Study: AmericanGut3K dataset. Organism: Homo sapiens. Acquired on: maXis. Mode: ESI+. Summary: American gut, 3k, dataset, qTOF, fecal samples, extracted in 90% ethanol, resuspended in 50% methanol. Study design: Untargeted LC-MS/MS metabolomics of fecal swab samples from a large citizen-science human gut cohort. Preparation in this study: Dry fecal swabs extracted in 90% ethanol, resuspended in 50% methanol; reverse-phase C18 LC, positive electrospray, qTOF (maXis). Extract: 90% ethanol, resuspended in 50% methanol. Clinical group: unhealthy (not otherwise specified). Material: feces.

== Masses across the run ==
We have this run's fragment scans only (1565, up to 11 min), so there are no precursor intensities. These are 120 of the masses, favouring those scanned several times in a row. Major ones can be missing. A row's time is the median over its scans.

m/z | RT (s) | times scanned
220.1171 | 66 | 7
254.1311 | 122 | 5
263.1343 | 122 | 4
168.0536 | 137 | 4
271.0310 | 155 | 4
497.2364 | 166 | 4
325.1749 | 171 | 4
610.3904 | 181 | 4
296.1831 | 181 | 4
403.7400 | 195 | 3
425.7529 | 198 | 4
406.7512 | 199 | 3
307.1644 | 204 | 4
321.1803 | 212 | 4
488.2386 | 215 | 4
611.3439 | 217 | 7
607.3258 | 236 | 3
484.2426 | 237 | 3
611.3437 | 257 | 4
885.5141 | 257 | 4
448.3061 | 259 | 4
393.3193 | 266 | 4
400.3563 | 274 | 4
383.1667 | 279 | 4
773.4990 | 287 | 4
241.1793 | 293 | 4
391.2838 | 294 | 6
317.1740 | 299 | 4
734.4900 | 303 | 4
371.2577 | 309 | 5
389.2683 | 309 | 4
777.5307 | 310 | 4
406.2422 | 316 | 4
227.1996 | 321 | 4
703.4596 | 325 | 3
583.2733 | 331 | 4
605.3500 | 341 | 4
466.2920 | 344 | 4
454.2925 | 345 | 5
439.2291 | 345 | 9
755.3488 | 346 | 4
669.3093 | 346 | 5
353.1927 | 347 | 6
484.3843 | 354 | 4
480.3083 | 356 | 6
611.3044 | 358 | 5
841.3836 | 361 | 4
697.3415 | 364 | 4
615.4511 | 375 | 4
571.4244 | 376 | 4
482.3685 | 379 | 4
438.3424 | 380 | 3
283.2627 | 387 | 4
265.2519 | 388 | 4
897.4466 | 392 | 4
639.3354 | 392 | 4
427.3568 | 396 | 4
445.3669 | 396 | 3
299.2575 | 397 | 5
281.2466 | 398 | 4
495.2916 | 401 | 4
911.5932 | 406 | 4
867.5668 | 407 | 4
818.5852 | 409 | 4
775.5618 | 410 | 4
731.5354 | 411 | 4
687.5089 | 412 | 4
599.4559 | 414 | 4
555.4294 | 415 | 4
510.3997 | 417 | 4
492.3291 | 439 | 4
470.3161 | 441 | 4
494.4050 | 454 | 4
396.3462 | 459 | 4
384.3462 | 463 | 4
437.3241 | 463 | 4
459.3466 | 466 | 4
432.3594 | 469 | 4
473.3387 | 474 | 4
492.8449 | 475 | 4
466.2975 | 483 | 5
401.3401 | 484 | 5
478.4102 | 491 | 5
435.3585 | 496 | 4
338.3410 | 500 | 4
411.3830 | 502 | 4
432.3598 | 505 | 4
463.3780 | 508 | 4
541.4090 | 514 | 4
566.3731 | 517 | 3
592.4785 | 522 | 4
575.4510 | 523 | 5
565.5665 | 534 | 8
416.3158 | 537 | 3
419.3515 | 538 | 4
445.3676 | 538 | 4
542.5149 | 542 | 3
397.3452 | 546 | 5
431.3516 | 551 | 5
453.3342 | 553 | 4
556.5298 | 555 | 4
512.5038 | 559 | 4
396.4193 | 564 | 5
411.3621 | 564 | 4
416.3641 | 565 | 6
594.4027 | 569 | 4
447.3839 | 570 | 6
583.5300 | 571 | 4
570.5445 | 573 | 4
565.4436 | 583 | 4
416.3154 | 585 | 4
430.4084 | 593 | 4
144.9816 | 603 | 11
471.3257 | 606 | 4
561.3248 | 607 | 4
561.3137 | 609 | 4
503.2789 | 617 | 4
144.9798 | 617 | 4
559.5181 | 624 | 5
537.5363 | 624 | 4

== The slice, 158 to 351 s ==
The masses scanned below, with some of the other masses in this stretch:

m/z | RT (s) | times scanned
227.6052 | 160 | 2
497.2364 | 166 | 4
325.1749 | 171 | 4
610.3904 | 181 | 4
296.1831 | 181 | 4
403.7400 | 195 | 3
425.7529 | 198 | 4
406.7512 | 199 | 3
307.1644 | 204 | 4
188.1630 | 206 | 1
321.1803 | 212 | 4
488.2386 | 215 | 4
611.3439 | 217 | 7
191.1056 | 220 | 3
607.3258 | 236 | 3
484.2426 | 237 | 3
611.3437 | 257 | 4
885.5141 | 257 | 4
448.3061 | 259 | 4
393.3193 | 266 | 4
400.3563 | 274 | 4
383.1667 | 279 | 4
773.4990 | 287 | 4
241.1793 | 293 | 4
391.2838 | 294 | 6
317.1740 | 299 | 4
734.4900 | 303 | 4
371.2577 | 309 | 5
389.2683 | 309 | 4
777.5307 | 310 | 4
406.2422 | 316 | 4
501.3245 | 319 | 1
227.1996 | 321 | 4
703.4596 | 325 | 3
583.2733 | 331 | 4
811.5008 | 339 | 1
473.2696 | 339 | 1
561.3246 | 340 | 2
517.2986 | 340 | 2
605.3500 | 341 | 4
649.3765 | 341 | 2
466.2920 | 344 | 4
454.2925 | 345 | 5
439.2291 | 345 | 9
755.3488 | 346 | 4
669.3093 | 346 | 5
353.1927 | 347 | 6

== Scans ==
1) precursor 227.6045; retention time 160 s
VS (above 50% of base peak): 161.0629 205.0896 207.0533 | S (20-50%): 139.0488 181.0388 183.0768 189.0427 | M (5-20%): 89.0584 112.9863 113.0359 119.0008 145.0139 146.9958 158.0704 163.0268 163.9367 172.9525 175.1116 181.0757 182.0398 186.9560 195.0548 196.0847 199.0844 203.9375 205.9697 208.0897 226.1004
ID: No confident match or formula.

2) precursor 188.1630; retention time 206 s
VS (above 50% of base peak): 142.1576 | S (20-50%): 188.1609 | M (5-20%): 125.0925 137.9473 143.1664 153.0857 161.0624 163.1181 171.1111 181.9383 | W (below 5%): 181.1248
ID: Composition C10H22NO2+; not identified further. This scan alone may not settle the call.

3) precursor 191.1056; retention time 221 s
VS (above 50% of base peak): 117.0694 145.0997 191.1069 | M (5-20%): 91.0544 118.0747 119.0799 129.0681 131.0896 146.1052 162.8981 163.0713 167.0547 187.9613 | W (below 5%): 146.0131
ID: Ion formula probably C12H15O2+. This scan alone may not settle the call.

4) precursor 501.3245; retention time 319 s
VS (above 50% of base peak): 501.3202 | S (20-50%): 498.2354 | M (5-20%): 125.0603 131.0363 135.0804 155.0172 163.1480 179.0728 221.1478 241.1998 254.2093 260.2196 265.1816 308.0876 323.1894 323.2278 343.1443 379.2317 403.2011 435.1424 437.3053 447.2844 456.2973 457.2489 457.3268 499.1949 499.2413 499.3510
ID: Ion formula probably C30H45O6+. This scan alone may not settle the call.

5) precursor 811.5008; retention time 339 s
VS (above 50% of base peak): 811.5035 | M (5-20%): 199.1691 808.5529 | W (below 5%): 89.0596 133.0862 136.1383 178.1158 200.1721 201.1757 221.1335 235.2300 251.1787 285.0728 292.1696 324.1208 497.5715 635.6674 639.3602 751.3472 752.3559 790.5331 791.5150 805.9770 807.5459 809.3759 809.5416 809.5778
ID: [M+Na]+ of C38H76O16; best candidate, uncertain: CCCCCCCCCC(=O)OCCOCCOCCOCCOCCOCCOCCOCCOCCOCCOCCOCCOCCOCCO.

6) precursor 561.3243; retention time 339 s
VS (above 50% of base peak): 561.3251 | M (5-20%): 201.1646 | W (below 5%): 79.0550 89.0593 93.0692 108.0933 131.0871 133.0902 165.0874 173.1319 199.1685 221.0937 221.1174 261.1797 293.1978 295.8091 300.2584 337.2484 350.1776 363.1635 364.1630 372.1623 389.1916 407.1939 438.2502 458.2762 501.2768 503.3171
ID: Composition C26H50NaO11+; not identified further. This scan alone may not settle the call.

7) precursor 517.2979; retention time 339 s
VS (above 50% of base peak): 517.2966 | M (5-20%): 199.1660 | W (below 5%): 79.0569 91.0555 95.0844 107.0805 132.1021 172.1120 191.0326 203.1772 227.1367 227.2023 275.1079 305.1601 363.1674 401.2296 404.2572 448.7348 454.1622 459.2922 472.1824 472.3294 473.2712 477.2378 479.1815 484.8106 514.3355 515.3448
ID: Composition C24H46NaO10+; not identified further. This scan alone may not settle the call.

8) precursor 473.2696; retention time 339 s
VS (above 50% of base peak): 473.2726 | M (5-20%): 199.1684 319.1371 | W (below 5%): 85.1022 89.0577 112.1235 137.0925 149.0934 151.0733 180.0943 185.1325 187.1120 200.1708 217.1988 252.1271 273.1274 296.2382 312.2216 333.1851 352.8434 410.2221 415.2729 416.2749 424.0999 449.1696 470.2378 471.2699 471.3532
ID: Ion formula probably C22H42NaO9+. This scan alone may not settle the call.

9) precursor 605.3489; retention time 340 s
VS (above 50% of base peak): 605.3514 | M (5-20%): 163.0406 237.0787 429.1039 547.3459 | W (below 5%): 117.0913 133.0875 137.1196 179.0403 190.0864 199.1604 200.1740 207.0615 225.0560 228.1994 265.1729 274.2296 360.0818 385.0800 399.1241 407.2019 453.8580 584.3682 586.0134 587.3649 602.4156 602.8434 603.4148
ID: Composition C28H54NaO12+; not identified further. This scan alone may not settle the call.

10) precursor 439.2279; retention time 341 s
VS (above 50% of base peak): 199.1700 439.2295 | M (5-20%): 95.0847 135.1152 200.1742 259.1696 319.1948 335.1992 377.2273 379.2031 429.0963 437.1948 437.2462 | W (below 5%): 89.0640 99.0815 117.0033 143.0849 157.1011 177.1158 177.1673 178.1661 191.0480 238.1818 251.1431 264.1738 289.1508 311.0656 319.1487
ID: Ion formula probably C21H36NaO8+. This scan alone may not settle the call. Estimated probability 0.83.
Annotated peaks:
- 439.2295 = C21H36NaO8+ (precursor)
- 377.2273 = C20H34NaO5+
- 199.1700 = C12H23O2+
- 143.0849 = C11H11+
- 95.0847 = C7H11+

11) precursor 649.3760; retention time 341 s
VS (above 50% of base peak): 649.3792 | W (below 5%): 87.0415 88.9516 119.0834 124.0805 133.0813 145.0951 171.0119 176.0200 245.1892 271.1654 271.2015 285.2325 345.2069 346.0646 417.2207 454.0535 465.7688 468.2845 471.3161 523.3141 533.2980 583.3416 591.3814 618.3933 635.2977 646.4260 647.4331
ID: Ion formula probably C30H58NaO13+. This scan alone may not settle the call.

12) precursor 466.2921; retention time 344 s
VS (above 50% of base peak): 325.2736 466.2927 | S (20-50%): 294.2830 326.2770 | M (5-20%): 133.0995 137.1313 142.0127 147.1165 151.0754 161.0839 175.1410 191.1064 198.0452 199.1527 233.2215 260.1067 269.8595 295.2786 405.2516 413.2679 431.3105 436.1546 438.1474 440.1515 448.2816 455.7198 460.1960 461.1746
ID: Lipid: LPE 17:1 (C22H44NO7P, [M+H]+).
Annotated peaks:
- 466.2927 = C22H45NO7P+ (precursor)
- 448.2816 = C22H43NO6P+
- 325.2736 = C20H37O3+
- 191.1064 = C12H15O2+
- 151.0754 = C9H11O2+
- 147.1165 = C11H15+
- 142.0127 = C5H4NO4+
- 137.1313 = C10H17+

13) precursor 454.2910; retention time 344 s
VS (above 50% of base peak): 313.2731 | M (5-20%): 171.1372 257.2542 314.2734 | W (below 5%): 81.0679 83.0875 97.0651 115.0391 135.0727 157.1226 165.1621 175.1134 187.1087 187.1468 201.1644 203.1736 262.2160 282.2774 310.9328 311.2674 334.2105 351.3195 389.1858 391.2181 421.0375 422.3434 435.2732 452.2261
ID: Fragments are those of a lysophosphatidylethanolamine. Mass fits LPE 16:0, C21H44NO7P, as [M+H]+. The spectrum gives chain length, not branching or attachment site.
Annotated peaks:
- 313.2731 = C19H37O3+
- 282.2774 = C18H36NO+
- 201.1644 = C15H21+
- 171.1372 = C10H19O2+

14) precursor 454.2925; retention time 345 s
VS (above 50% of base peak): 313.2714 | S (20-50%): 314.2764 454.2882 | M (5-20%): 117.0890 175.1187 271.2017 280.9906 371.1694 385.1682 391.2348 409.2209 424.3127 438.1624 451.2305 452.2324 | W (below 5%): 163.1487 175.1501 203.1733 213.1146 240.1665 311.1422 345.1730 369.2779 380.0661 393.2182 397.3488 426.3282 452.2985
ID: Lipid: LPE 16:0 (C21H44NO7P, [M+H]+).
Annotated peaks:
- 454.2882 = C21H45NO7P+ (precursor)
- 313.2714 = C19H37O3+
- 163.1487 = C12H19+

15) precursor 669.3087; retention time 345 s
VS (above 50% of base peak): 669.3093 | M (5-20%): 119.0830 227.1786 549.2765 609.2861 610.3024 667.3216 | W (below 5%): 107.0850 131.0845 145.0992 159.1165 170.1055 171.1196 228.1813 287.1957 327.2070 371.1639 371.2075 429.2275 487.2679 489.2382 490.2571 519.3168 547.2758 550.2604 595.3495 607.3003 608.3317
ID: Ion formula probably C31H50NaO14+.

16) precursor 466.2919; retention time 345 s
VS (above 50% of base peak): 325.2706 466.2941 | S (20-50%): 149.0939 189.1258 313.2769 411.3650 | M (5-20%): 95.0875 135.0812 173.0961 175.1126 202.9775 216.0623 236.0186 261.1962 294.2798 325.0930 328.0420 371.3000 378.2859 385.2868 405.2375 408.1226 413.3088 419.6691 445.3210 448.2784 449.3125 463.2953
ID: lysophosphatidylethanolamine; LPE 17:1; C22H44NO7P; [M+H]+.
Annotated peaks:
- 466.2941 = C22H45NO7P+ (precursor)
- 405.2375 = C20H38O6P+
- 294.2798 = C19H36NO+
- 216.0623 = C5H15NO6P+
- 189.1258 = C13H17O+
- 173.0961 = C12H13O+
- 135.0812 = C9H11O+

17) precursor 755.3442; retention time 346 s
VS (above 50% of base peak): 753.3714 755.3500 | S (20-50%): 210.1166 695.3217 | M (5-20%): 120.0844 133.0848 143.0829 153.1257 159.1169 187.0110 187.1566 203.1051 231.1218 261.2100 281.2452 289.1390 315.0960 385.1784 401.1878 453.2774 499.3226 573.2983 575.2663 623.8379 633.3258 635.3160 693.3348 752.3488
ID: Ion formula probably C35H56NaO16+. This ion alone may not settle the call.

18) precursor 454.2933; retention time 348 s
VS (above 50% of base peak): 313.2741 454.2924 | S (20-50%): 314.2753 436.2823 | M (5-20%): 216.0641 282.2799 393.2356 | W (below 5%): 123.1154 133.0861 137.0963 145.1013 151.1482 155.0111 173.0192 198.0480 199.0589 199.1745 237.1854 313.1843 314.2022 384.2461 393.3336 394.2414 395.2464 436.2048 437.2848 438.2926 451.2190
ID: Lipid: LPE 16:0 (C21H44NO7P, [M+H]+).
Annotated peaks:
- 454.2924 = C21H45NO7P+ (precursor)
- 436.2823 = C21H43NO6P+
- 313.2741 = C19H37O3+
- 282.2799 = C18H36NO+

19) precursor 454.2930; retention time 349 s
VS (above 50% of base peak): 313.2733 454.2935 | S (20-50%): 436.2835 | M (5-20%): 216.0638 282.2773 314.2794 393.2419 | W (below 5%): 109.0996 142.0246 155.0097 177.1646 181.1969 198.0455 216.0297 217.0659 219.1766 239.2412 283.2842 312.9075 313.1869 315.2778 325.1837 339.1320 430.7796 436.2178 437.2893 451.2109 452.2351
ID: LPE 16:0, C21H44NO7P, [M+H]+; lysophosphatidylethanolamine by its class-specific fragments.
Annotated peaks:
- 454.2935 = C21H45NO7P+ (precursor)
- 436.2835 = C21H43NO6P+
- 313.2733 = C19H37O3+
- 282.2773 = C18H36NO+

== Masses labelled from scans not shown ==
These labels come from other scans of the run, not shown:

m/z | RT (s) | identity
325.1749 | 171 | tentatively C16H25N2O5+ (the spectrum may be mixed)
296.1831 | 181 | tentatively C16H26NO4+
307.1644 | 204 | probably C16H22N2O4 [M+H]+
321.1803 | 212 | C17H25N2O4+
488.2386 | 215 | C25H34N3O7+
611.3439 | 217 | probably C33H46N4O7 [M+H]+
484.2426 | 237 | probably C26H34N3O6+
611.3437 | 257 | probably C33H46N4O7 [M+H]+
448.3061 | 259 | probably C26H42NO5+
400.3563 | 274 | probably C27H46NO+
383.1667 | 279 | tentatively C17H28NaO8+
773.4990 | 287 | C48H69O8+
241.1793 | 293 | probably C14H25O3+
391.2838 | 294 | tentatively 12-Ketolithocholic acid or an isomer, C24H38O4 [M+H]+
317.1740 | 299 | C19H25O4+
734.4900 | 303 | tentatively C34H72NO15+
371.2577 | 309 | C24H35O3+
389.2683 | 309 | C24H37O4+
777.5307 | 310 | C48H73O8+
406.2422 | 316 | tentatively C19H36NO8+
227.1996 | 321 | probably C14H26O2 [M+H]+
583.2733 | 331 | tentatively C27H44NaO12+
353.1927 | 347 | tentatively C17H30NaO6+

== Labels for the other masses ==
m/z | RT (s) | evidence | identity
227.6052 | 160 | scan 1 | unknown
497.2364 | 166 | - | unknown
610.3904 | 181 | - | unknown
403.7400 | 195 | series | probably an ethoxylated polymer, one of a series 44.026 Da apart in neutral mass
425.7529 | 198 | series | probably an ethoxylated polymer, one of a series 44.026 Da apart in neutral mass
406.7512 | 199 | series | probably an ethoxylated polymer, one of a series 44.026 Da apart in neutral mass
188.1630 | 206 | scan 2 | probably C10H22NO2+
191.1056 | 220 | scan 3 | tentatively C12H15O2+
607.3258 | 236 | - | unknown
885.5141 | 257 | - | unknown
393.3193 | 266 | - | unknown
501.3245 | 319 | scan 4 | tentatively C30H45O6+
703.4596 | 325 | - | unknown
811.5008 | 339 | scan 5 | tentatively CCCCCCCCCC(=O)OCCOCCOCCOCCOCCOCCOCCOCCOCCOCCOCCOCCOCCOCCO, C38H76O16 [M+Na]+, usually a lab contaminant
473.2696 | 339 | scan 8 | tentatively C22H42NaO9+, in a PEG-type series, so probably a contaminant
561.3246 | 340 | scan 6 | probably C26H50NaO11+, in a PEG-type series, so probably a contaminant
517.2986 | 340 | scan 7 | probably C24H46NaO10+, in a PEG-type series, so probably a contaminant
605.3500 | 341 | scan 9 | probably C28H54NaO12+, in a PEG-type series, so probably a contaminant
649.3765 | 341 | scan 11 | tentatively C30H58NaO13+, in a PEG-type series, so probably a contaminant
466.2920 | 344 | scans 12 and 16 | LPE 17:1, C22H44NO7P [M+H]+
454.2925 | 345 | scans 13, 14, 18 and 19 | LPE 16:0, C21H44NO7P [M+H]+
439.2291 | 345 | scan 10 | tentatively C21H36NaO8+
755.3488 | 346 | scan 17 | tentatively C35H56NaO16+
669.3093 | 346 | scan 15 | tentatively C31H50NaO14+